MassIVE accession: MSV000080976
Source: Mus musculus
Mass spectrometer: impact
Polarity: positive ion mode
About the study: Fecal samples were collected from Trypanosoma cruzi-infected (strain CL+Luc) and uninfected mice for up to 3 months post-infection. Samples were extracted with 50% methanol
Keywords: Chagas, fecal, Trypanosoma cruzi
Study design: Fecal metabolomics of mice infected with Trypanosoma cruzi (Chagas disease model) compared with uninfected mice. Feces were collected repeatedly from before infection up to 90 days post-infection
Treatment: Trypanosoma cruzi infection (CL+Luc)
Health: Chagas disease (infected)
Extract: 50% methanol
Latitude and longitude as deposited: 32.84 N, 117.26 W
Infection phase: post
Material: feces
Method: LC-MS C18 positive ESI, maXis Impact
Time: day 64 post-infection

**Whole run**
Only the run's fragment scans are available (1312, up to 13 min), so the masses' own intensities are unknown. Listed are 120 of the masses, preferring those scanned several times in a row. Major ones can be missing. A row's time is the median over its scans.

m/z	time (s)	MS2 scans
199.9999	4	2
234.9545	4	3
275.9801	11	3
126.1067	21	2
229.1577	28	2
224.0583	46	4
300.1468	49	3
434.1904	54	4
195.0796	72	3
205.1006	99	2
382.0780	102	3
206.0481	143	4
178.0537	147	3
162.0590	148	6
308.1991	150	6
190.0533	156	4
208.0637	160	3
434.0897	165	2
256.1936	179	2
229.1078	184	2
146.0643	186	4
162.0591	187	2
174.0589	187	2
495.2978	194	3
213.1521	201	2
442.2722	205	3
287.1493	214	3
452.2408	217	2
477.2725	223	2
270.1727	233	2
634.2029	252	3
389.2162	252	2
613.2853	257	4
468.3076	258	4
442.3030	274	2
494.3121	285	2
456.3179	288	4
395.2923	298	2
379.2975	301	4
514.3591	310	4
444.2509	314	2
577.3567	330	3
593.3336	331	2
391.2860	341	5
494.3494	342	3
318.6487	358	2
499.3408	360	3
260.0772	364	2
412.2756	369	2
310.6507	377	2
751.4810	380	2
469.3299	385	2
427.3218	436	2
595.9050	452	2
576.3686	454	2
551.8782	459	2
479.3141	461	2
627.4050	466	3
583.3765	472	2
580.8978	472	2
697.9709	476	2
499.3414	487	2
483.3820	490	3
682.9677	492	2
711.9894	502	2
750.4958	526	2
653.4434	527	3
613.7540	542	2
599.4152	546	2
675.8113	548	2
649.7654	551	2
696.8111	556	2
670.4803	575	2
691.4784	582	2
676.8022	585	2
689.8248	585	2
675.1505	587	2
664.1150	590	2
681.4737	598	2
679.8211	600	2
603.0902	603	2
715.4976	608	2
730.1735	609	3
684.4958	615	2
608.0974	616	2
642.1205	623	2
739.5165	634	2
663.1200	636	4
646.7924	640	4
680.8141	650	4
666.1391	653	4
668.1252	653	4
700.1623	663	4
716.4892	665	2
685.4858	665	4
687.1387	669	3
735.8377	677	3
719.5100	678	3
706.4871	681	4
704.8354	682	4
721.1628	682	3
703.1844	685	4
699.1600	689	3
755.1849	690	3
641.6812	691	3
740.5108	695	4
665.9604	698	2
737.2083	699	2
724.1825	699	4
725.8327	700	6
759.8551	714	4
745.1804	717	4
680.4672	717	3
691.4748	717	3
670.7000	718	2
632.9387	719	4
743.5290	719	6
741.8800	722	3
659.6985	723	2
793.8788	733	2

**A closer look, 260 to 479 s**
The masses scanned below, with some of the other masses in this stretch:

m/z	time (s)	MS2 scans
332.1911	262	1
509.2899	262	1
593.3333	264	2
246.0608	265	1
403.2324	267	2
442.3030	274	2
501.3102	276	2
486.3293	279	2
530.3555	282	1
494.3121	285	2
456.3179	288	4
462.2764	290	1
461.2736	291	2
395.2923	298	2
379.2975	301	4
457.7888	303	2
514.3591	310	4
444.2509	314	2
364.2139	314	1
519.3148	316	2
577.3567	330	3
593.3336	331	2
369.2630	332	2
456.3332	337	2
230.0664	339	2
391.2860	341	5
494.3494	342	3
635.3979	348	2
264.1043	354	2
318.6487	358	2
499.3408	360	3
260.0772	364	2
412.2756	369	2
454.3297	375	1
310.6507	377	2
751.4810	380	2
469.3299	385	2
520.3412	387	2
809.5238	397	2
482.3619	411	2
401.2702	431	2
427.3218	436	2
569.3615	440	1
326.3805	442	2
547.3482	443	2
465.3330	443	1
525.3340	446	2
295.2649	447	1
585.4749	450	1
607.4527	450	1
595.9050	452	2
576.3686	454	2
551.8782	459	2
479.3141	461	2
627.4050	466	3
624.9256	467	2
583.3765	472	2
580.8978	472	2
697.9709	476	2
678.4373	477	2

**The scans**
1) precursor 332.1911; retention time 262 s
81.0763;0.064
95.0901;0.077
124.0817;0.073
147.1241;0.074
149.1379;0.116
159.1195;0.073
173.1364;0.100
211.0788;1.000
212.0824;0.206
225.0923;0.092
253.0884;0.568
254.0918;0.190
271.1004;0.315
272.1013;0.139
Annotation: Tentative composition C16H30NO4S+. This scan alone may not settle the call. Some main peaks are unassigned, so the spectrum may be mixed.

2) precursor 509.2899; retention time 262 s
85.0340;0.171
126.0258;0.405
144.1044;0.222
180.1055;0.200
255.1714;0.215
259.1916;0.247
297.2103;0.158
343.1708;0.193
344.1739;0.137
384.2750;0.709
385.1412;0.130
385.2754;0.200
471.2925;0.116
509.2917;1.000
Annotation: C23H45N2O8S+; most likely C23H44N2O8S as [M+H]+. No structure assigned. Class: Fatty Acyls. This scan alone may not settle the call.
Possible structures for C23H44N2O8S [M+H]+ (probability):
- C[N+](C)(C)CC(CC(=O)[O-])OC(=O)CCCCCCCCCCCCC(=O)NCCS(=O)(=O)O (in silico) 0.18
- not listed 0.82

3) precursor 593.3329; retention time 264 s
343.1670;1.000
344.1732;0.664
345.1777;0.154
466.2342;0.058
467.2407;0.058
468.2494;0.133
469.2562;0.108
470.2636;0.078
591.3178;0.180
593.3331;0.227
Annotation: C33H45N4O6+; most likely C33H44N4O6 as [M+H]+. No structure assigned. Class: Tetrapyrroles and derivatives.
Possible structures for C33H44N4O6 [M+H]+ (probability):
- CCC1=C(C)C(=O)NC1CC1=NC(=Cc2[nH]c(CC3NC(=O)C(CC)C3C)c(C)c2CCC(=O)O)C(CCC(=O)O)=C1C (in silico) 0.12
- CCC=C(C)C(Cc1[nH]c(C=C2N=C(CC3NC(=O)C(C)=C3CC)C(C)=C2CCC(=O)O)c(CCC(=O)O)c1C)NC=O 0.04
- not listed 0.84

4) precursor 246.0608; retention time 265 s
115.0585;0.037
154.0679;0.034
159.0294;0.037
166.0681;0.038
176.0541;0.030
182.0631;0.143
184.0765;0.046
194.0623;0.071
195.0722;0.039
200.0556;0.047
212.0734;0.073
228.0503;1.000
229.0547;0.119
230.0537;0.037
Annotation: Losses from the precursor: H2O to 228.0503. C13H12NO2S+; most likely C13H11NO2S as [M+H]+. No structure assigned. This scan alone may not settle the call.

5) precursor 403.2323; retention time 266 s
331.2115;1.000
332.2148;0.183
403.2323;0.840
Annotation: C18H36NaO8+; most likely C18H36O8 as [M+Na]+. No structure assigned.

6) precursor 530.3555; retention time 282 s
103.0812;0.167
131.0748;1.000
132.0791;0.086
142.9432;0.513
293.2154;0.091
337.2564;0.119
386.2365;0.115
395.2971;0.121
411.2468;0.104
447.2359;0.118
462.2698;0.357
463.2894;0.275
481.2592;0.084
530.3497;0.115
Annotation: Tentative composition C24H52NO11+. The call may need more than this one scan. Some main peaks are unassigned, so the spectrum may be mixed.

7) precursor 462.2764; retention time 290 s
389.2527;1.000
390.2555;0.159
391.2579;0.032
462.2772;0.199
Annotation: C21H42NaO9+; most likely C21H42O9 as [M+Na]+. No structure assigned. The selected precursor is its M+1 isotope peak.

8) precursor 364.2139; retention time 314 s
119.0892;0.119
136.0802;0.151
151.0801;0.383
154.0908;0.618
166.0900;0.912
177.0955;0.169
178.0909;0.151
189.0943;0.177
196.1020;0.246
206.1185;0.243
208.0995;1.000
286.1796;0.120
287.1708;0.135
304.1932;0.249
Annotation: Losses from the precursor: C2H4O2 to 304.1932. Formula: undetermined. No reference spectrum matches.

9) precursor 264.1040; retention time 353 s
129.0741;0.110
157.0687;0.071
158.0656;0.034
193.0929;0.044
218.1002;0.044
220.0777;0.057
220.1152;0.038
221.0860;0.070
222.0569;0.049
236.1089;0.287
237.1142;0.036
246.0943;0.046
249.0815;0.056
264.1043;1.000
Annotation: Losses from the precursor: H2O to 246.0943, CO to 236.1089, C3H6 to 222.0569, CH2O2 to 218.1002. Formula: undetermined. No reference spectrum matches.

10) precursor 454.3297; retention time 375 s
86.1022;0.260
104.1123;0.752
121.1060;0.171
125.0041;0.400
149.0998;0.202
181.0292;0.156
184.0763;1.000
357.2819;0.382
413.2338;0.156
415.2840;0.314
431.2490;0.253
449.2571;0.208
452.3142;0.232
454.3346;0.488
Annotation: Tentative composition C22H49NO6P+.

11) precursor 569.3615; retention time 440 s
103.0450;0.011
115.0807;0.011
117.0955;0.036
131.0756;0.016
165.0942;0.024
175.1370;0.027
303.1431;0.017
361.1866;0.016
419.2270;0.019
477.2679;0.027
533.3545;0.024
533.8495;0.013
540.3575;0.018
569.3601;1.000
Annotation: Formula: undetermined. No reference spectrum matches.

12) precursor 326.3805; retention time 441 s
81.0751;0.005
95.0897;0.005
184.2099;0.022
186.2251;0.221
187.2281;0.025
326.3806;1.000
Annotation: Composition C22H48N+; not identified further. This scan alone may not settle the call.

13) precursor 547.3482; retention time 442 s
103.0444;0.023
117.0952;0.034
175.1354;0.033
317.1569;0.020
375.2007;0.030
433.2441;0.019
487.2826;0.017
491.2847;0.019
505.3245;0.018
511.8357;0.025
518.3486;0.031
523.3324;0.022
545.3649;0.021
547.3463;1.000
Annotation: Losses from the precursor: C4H8 to 491.2847. Formula: undetermined. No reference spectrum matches.

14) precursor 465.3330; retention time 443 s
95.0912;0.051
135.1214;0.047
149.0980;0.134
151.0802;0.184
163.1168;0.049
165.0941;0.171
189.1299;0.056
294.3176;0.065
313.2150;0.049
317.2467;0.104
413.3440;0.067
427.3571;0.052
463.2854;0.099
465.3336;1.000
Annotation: Tentative composition C29H46NaO3+. Another ion of the same compound would help confirm this.

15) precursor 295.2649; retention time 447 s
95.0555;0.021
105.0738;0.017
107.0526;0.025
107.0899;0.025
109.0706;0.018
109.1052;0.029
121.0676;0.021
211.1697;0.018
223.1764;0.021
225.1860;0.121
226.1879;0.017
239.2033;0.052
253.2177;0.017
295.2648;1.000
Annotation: Losses from the precursor: C3H6 to 253.2177, C4H8 to 239.2033. Tentative composition C19H35O2+.

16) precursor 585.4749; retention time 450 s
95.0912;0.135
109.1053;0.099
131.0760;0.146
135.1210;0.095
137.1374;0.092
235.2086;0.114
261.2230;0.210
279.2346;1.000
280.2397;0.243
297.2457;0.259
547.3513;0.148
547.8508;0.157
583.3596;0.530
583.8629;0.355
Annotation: Tentative composition C34H65O7+. This scan alone may not settle the call.

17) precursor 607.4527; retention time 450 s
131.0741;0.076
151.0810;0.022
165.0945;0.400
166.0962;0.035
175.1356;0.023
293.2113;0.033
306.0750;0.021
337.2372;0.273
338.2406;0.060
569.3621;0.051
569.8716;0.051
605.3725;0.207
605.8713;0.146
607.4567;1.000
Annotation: Tentative composition C34H64NaO7+. This scan alone may not settle the call.

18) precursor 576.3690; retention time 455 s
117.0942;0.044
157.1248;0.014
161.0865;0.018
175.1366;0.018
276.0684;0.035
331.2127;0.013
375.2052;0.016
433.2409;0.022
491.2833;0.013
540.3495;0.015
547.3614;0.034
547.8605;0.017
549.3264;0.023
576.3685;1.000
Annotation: Losses from the precursor: 2 H2O to 540.3495. Formula: undetermined. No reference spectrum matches.

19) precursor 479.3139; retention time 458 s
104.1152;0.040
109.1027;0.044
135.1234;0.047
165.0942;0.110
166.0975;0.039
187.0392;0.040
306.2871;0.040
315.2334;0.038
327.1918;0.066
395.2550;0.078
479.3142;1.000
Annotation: Tentative composition C29H44NaO4+. This scan alone may not settle the call.

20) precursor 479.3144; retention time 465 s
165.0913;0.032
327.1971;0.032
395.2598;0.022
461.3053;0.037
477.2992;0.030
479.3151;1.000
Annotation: Losses from the precursor: H2O to 461.3053. Tentative composition C29H44NaO4+.

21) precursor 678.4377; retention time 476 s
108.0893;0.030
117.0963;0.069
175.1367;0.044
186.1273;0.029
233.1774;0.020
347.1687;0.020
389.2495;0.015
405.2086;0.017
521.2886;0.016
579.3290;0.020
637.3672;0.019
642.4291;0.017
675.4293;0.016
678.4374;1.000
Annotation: Formula: undetermined. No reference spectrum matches.

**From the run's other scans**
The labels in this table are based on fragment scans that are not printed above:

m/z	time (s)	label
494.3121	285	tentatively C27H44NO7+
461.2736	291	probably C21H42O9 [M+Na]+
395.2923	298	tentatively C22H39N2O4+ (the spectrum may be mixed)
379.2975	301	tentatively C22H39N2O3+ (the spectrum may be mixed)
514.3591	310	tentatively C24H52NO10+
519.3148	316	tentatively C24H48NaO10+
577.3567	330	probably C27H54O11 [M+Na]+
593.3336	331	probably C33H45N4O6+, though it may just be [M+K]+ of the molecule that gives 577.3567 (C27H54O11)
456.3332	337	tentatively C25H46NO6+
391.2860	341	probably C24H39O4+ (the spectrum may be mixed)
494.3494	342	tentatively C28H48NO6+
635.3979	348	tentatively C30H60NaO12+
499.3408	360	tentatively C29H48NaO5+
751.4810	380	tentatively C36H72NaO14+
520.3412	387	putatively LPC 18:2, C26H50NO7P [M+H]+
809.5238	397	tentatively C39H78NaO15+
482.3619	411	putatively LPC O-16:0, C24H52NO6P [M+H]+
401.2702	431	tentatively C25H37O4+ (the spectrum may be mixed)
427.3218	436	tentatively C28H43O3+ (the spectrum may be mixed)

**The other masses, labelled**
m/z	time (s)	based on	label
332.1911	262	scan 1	tentatively C16H30NO4S+ (the spectrum may be mixed)
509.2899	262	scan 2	probably C23H44N2O8S [M+H]+
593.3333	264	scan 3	probably C33H44N4O6 [M+H]+
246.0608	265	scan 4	probably C13H11NO2S [M+H]+
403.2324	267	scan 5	probably C18H36O8 [M+Na]+
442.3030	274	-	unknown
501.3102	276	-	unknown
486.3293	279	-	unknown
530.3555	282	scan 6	tentatively C24H52NO11+ (the spectrum may be mixed)
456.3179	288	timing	probably [M+NH4]+ of the molecule that gives 461.2736 (C21H42O9)
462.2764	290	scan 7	perhaps an isotope peak of C21H42NaO9+
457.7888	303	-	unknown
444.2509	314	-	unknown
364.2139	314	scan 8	unknown
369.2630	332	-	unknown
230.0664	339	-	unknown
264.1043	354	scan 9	unknown
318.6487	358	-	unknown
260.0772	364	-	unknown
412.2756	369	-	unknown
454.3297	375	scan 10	tentatively C22H49NO6P+
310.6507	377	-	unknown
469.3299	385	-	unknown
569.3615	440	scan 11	unknown
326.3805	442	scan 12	probably C22H48N+
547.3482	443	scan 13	unknown
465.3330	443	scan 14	tentatively C29H46NaO3+
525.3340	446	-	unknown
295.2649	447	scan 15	tentatively C19H35O2+
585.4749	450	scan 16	tentatively C34H65O7+
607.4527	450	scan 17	tentatively C34H64NaO7+
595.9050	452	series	probably a PEG-type polymer or detergent, one of a series 44.026 Da apart in neutral mass
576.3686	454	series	probably a PEG-type polymer or detergent, one of a series 44.026 Da apart in neutral mass
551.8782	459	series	probably a PEG-type polymer or detergent, one of a series 44.026 Da apart in neutral mass
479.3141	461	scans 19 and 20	tentatively C29H44NaO4+
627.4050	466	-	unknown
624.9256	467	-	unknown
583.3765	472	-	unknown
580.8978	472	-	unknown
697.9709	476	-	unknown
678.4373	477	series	probably a PEG-type polymer or detergent, one of a series 44.026 Da apart in neutral mass

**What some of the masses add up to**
- At 291 s, 2 masses probably come from one molecule, C21H42O9: 461.2736 [M+Na]+ and 456.3179 [M+NH4]+.